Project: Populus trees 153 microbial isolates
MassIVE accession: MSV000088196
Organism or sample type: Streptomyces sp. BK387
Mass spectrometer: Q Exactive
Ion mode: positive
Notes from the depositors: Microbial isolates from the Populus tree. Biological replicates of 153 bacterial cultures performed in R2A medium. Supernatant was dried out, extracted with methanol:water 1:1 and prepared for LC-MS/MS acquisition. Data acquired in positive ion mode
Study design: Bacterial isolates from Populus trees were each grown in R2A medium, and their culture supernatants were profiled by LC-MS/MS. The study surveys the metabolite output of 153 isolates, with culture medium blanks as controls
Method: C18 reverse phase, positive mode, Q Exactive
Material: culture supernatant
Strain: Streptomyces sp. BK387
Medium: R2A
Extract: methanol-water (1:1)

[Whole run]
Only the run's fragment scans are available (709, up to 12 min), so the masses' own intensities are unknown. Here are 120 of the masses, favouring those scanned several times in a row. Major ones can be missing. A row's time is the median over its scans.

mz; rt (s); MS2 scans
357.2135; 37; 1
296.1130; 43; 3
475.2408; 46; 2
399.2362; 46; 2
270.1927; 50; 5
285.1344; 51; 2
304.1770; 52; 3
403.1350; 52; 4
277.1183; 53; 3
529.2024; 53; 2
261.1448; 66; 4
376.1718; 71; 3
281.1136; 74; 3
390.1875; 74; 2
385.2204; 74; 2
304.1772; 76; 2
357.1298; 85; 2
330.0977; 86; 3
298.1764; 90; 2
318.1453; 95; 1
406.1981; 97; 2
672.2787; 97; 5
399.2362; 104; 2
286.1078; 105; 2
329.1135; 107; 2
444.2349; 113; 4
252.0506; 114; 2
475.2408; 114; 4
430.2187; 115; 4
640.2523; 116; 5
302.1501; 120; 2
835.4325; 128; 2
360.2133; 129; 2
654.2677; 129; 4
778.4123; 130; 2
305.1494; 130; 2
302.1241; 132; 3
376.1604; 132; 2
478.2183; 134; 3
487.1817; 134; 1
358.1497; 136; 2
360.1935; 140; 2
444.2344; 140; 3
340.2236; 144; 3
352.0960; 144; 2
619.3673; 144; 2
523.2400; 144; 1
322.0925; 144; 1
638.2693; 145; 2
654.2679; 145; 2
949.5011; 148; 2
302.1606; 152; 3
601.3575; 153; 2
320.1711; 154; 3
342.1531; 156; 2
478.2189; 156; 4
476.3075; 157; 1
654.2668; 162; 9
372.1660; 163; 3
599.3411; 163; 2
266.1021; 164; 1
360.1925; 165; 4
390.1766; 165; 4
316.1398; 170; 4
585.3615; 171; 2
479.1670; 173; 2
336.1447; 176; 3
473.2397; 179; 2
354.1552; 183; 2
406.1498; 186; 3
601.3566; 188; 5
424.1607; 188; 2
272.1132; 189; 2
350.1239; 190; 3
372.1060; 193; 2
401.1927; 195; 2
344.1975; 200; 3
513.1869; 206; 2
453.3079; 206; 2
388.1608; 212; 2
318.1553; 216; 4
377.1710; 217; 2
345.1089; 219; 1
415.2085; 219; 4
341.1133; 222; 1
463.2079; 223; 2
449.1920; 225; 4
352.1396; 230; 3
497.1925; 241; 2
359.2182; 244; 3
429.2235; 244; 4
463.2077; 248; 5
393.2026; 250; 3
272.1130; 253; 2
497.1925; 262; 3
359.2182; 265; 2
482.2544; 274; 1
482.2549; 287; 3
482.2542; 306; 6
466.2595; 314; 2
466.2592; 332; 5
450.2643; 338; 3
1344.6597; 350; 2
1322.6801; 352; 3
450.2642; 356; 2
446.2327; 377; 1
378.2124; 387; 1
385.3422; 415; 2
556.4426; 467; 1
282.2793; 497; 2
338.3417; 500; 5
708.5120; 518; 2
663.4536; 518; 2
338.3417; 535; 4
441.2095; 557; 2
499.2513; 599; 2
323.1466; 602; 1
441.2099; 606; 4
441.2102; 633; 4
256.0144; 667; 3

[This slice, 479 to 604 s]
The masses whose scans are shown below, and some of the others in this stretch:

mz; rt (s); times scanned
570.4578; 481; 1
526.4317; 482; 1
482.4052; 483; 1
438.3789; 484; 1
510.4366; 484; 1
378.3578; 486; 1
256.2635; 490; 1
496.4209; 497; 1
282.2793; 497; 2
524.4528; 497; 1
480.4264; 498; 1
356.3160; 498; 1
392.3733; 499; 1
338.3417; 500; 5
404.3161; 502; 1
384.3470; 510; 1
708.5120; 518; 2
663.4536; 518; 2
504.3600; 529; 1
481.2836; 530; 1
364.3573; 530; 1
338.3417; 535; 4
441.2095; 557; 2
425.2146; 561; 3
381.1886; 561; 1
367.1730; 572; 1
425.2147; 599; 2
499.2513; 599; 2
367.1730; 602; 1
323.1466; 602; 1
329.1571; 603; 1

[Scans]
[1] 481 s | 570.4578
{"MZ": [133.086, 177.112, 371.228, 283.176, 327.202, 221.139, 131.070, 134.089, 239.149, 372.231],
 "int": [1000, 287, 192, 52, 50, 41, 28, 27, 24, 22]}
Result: Ion C29H64NO9+, likely [M+NH4]+ of C29H60O9; structure open. Confidence 0.92. Likely class: Organooxygen compounds.
Peaks: m/z 371.228 C16H35O9+; m/z 327.202 C14H31O8+; m/z 283.176 C12H27O7+; m/z 221.139 C10H21O5+; m/z 177.112 C8H17O4+; m/z 133.086 C6H13O3+
Candidates for C29H60O9 [M+NH4]+, with the chance of each: 0.27 CCCCCCCCCCCC(C)OCCOCCOCCOCCOCCOCCOCCOCCO; 0.18 CCCCCCCCCCCCCOCCOCCOCCOCCOCCOCCOCCOCCO; 0.55 not listed

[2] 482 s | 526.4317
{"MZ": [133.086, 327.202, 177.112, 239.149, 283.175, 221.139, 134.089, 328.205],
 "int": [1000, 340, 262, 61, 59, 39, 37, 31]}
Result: Ion C27H60NO8+, likely [M+NH4]+ of C27H56O8; structure open. Confidence 0.98. Likely class: Organooxygen compounds.
Peaks: m/z 327.202 C14H31O8+; m/z 283.175 C12H27O7+; m/z 239.149 C10H23O6+
Candidates for C27H56O8 [M+NH4]+, with the chance of each: 0.17 CCCCCCCCCCCCCOCCOCCOCCOCCOCCOCCOCCO; 0.09 CCCCCCCCCCCC(C)OCCOCCOCCOCCOCCOCCOCCO (in silico); 0.74 not listed

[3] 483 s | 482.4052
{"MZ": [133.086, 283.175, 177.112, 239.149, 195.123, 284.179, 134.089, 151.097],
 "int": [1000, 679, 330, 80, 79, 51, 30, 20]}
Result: Ion C25H56NO7+, likely [M+NH4]+ of C25H52O7; structure open. Confidence 0.90. Likely class: Organooxygen compounds.
Peaks: m/z 283.175 C12H27O7+; m/z 239.149 C10H23O6+; m/z 195.123 C8H19O5+
Candidates for C25H52O7 [M+NH4]+, with the chance of each: 0.24 CCCCCCCCCCCCCOCCOCCOCCOCCOCCOCCO; 0.08 CCCCCCCCCCCC(C)OCCOCCOCCOCCOCCOCCO (in silico); 0.68 not listed

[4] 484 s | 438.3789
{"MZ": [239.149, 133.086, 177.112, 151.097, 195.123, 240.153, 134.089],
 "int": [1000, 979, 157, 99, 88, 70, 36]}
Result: Ion C23H52NO6+, likely [M+NH4]+ of C23H48O6; structure open. Confidence 0.92. Likely class: Organooxygen compounds.
Peaks: m/z 239.149 C10H23O6+; m/z 195.123 C8H19O5+; m/z 151.097 C6H15O4+
Candidates for C23H48O6 [M+NH4]+, with the chance of each: 0.13 2-[2-[2-[2-(2-tridecoxyethoxy)ethoxy]ethoxy]ethoxy]ethanol, CCCCCCCCCCCCCOCCOCCOCCOCCOCCO; 0.12 CCCCCCCCCCCC(C)OCCOCCOCCOCCOCCO (in silico); 0.75 not listed

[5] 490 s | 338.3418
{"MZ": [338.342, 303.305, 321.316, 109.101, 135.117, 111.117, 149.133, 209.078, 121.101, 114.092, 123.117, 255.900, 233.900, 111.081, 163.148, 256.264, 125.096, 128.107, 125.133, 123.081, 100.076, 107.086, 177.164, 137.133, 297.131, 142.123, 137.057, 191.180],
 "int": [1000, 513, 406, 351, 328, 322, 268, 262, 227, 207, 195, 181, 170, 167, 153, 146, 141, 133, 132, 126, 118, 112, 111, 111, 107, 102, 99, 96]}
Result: Tentatively the lipid FA 22:1 amide (C22H43NO, [M+H]+). Confidence 0.58.
Peaks: m/z 338.342 C22H44NO+ (precursor); m/z 321.316 C22H41O+ (NH3 lost); m/z 303.305 C22H39+ (H2O + NH3 lost); m/z 256.264 C16H34NO+ (C6H10 lost); m/z 177.164 C13H21+; m/z 163.148 C12H19+; m/z 149.133 C11H17+; m/z 142.123 C8H16NO+; m/z 137.133 C10H17+; m/z 135.117 C10H15+; m/z 128.107 C7H14NO+; m/z 125.133 C9H17+; m/z 125.096 C8H13O+; m/z 123.117 C9H15+; m/z 123.081 C8H11O+; m/z 121.101 C9H13+; m/z 114.092 C6H12NO+; m/z 111.117 C8H15+; m/z 111.081 C7H11O+; m/z 109.101 C8H13+; m/z 107.086 C8H11+; m/z 100.076 C5H10NO+

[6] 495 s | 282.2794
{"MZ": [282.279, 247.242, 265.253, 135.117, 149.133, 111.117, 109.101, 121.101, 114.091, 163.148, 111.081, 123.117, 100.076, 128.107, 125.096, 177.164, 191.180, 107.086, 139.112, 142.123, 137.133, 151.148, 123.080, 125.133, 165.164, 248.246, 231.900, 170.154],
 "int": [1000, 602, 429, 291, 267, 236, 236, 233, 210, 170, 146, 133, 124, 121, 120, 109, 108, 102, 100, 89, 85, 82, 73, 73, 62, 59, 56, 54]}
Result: Tentatively the lipid FA 18:1 amide (C18H35NO, [M+H]+). Confidence 0.52.
Peaks: m/z 282.279 C18H36NO+ (precursor); m/z 265.253 C18H33O+ (NH3 lost); m/z 247.242 C18H31+ (H2O + NH3 lost); m/z 170.154 C10H20NO+; m/z 165.164 C12H21+; m/z 151.148 C11H19+; m/z 149.133 C11H17+; m/z 142.123 C8H16NO+; m/z 139.112 C9H15O+; m/z 137.133 C10H17+; m/z 135.117 C10H15+; m/z 128.107 C7H14NO+; m/z 125.133 C9H17+; m/z 125.096 C8H13O+; m/z 123.117 C9H15+; m/z 123.080 C8H11O+; m/z 121.101 C9H13+; m/z 114.091 C6H12NO+; m/z 111.117 C8H15+; m/z 111.081 C7H11O+; m/z 109.101 C8H13+; m/z 107.086 C8H11+; m/z 100.076 C5H10NO+

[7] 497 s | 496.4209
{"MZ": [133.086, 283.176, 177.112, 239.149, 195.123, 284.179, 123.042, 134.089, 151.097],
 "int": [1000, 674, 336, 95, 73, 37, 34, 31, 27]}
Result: Ion C26H58NO7+, likely [M+NH4]+ of C26H54O7; structure open. Confidence 0.95. Likely class: Organooxygen compounds.
Peaks: m/z 283.176 C12H27O7+; m/z 239.149 C10H23O6+; m/z 195.123 C8H19O5+
Candidates for C26H54O7 [M+NH4]+, with the chance of each: 0.43 3,6,9,12,15,18-Hexaoxadotriacontan-1-ol, CCCCCCCCCCCCCCOCCOCCOCCOCCOCCOCCO; 0.07 CCCCCCCCCCCCC(C)OCCOCCOCCOCCOCCOCCO (in silico); 0.50 not listed

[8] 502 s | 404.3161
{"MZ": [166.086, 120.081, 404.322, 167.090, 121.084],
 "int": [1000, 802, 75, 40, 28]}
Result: Neutral formula C25H41NO3 ([M+H]+); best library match Phe-C16:0, SMILES CCCCCCCCCCCCCCCC(=O)NC(Cc1ccccc1)C(=O)O. The isomer FA 16:0 amide of phenylalanine fits about as well.
Peaks: m/z 166.086 C9H12NO2+; m/z 120.081 C8H10N+

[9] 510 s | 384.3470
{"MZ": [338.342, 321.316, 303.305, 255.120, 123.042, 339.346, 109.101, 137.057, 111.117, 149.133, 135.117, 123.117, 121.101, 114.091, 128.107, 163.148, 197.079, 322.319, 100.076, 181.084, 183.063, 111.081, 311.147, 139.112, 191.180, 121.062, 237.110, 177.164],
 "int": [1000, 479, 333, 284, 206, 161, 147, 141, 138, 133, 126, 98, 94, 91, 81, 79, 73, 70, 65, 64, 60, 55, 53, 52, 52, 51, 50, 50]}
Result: Ion C23H46NO3+, likely [M+H]+ of C23H45NO3; structure open. Confidence 0.98.
Peaks: m/z 338.342 C22H44NO+ (CH2O2 lost); m/z 321.316 C22H41O+ (CH5NO2 lost); m/z 303.305 C22H39+; m/z 191.180 C14H23+; m/z 177.164 C13H21+; m/z 163.148 C12H19+; m/z 149.133 C11H17+; m/z 139.112 C9H15O+; m/z 135.117 C10H15+; m/z 128.107 C7H14NO+; m/z 123.117 C9H15+; m/z 121.101 C9H13+; m/z 114.091 C6H12NO+; m/z 111.117 C8H15+; m/z 111.081 C7H11O+; m/z 109.101 C8H13+; m/z 100.076 C5H10NO+

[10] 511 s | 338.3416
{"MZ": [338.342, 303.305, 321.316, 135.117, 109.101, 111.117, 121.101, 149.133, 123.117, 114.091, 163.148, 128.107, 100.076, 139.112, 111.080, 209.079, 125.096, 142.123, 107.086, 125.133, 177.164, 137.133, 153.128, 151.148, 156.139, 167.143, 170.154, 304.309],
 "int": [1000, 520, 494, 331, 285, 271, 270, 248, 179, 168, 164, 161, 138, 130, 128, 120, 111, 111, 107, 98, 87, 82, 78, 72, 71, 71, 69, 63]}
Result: Ion formula C22H44NO+; adduct and structure open. Confidence 0.98. Likely class: Fatty Acyls.
Peaks: m/z 338.342 C22H44NO+ (precursor); m/z 321.316 C22H41O+ (NH3 lost); m/z 303.305 C22H39+ (H2O + NH3 lost); m/z 177.164 C13H21+; m/z 170.154 C10H20NO+; m/z 167.143 C11H19O+; m/z 163.148 C12H19+; m/z 156.139 C9H18NO+; m/z 153.128 C10H17O+; m/z 151.148 C11H19+; m/z 149.133 C11H17+; m/z 142.123 C8H16NO+; m/z 139.112 C9H15O+; m/z 137.133 C10H17+; m/z 135.117 C10H15+; m/z 128.107 C7H14NO+; m/z 125.133 C9H17+; m/z 125.096 C8H13O+; m/z 123.117 C9H15+; m/z 121.101 C9H13+; m/z 114.091 C6H12NO+; m/z 111.117 C8H15+; m/z 111.080 C7H11O+; m/z 109.101 C8H13+; m/z 107.086 C8H11+; m/z 100.076 C5H10NO+

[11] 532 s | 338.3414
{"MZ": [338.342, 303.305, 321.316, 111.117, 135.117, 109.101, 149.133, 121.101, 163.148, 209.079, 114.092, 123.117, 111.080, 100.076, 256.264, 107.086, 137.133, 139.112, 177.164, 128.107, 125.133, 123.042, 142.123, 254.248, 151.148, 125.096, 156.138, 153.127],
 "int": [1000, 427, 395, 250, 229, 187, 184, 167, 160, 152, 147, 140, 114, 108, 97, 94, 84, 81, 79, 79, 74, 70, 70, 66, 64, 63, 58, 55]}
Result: Level 3: C22H43NO | [M+H]+ | FA 22:1 amide or isomer. Compound class: fatty acid amide.
Peaks: m/z 338.342 C22H44NO+ (precursor); m/z 321.316 C22H41O+ (NH3 lost); m/z 303.305 C22H39+ (H2O + NH3 lost); m/z 254.248 C16H32NO+ (C6H12 lost); m/z 177.164 C13H21+; m/z 163.148 C12H19+; m/z 156.138 C9H18NO+; m/z 153.127 C10H17O+; m/z 151.148 C11H19+; m/z 149.133 C11H17+; m/z 142.123 C8H16NO+; m/z 139.112 C9H15O+; m/z 137.133 C10H17+; m/z 135.117 C10H15+; m/z 128.107 C7H14NO+; m/z 125.133 C9H17+; m/z 123.117 C9H15+; m/z 121.101 C9H13+; m/z 114.092 C6H12NO+; m/z 111.117 C8H15+; m/z 109.101 C8H13+

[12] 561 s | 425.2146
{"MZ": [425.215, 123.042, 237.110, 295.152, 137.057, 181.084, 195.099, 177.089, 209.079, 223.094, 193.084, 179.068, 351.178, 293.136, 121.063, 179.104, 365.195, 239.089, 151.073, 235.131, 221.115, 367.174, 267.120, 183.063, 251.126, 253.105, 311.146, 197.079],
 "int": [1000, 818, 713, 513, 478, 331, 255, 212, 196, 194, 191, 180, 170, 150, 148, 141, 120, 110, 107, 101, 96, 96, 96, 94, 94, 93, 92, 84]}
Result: Ion C20H34NaO8+, likely [M+Na]+ of C20H34O8; structure open. Confidence 0.91.
Peaks: m/z 425.215 C20H34NaO8+ (precursor); m/z 367.174 C17H28NaO7+ (C3H6O lost); m/z 365.195 C20H29O6+; m/z 351.178 C17H28NaO6+ (C3H6O2 lost); m/z 311.146 C14H24NaO6+; m/z 295.152 C14H24NaO5+; m/z 293.136 C14H22NaO5+; m/z 267.120 C12H20NaO5+; m/z 253.105 C11H18NaO5+; m/z 251.126 C12H20NaO4+; m/z 239.089 C10H16NaO5+; m/z 237.110 C11H18NaO4+; m/z 235.131 C12H20NaO3+; m/z 223.094 C10H16NaO4+; m/z 221.115 C11H18NaO3+; m/z 209.079 C9H14NaO4+; m/z 197.079 C8H14NaO4+; m/z 195.099 C9H16NaO3+; m/z 193.084 C9H14NaO3+; m/z 183.063 C7H12NaO4+; m/z 181.084 C8H14NaO3+; m/z 179.104 C9H16NaO2+; m/z 179.068 C8H12NaO3+; m/z 177.089 C9H14NaO2+; m/z 151.073 C7H12NaO2+; m/z 137.057 C6H10NaO2+; m/z 123.042 C5H8NaO2+; m/z 121.063 C6H10NaO+

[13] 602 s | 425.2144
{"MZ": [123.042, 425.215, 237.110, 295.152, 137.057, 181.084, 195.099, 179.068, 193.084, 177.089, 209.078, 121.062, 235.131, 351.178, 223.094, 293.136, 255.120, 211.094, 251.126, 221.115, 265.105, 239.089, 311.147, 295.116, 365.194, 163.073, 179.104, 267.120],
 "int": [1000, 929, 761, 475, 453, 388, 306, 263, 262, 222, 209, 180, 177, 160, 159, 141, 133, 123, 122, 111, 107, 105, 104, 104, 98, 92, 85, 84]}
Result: Ion C20H34NaO8+, likely [M+Na]+ of C20H34O8; structure open. Confidence 0.92.
Peaks: m/z 425.215 C20H34NaO8+ (precursor); m/z 365.194 C18H30NaO6+ (C2H4O2 lost); m/z 351.178 C17H28NaO6+ (C3H6O2 lost); m/z 311.147 C14H24NaO6+; m/z 295.152 C14H24NaO5+; m/z 295.116 C13H20NaO6+; m/z 293.136 C14H22NaO5+; m/z 267.120 C12H20NaO5+; m/z 265.105 C12H18NaO5+; m/z 255.120 C11H20NaO5+; m/z 251.126 C12H20NaO4+; m/z 239.089 C10H16NaO5+; m/z 237.110 C11H18NaO4+; m/z 235.131 C12H20NaO3+; m/z 223.094 C10H16NaO4+; m/z 221.115 C11H18NaO3+; m/z 211.094 C9H16NaO4+; m/z 209.078 C9H14NaO4+; m/z 195.099 C9H16NaO3+; m/z 193.084 C9H14NaO3+; m/z 181.084 C8H14NaO3+; m/z 179.104 C9H16NaO2+; m/z 179.068 C8H12NaO3+; m/z 177.089 C9H14NaO2+; m/z 163.073 C8H12NaO2+; m/z 137.057 C6H10NaO2+; m/z 123.042 C5H8NaO2+; m/z 121.062 C6H10NaO+

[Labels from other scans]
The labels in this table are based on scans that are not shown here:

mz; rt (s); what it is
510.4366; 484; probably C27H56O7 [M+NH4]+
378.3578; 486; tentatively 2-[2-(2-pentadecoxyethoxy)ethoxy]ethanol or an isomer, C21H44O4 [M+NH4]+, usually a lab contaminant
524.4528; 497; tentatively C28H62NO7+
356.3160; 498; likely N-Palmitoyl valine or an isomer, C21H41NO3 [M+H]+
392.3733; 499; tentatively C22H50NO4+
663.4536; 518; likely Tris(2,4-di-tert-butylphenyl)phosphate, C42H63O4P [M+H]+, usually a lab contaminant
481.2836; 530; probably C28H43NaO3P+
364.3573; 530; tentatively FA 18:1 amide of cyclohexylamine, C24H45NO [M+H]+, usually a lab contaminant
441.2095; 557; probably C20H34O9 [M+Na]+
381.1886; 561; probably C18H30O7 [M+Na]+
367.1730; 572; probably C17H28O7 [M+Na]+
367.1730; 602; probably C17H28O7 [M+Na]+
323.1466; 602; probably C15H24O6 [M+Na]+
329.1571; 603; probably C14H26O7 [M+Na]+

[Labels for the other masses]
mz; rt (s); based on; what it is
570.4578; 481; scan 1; probably C29H60O9 [M+NH4]+
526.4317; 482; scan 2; probably C27H56O8 [M+NH4]+
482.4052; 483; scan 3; probably C25H52O7 [M+NH4]+
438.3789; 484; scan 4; probably C23H48O6 [M+NH4]+
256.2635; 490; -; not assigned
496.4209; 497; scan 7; probably C26H54O7 [M+NH4]+, in a PEG-type series, so probably a contaminant
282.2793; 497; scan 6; tentatively FA 18:1 amide, C18H35NO [M+H]+, usually a lab contaminant
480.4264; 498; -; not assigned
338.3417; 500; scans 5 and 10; tentatively FA 22:1 amide, C22H43NO [M+H]+, usually a lab contaminant
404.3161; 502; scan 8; putatively Phe-C16:0 or an isomer, C25H41NO3 [M+H]+
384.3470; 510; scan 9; probably C23H45NO3 [M+H]+
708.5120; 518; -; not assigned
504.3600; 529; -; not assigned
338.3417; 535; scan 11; tentatively FA 22:1 amide or an isomer, C22H43NO [M+H]+, usually a lab contaminant
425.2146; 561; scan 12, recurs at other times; probably C20H34O8 [M+Na]+ (perhaps background, or a peak's tail)
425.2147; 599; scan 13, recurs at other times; probably C20H34O8 [M+Na]+ (perhaps background, or a peak's tail)
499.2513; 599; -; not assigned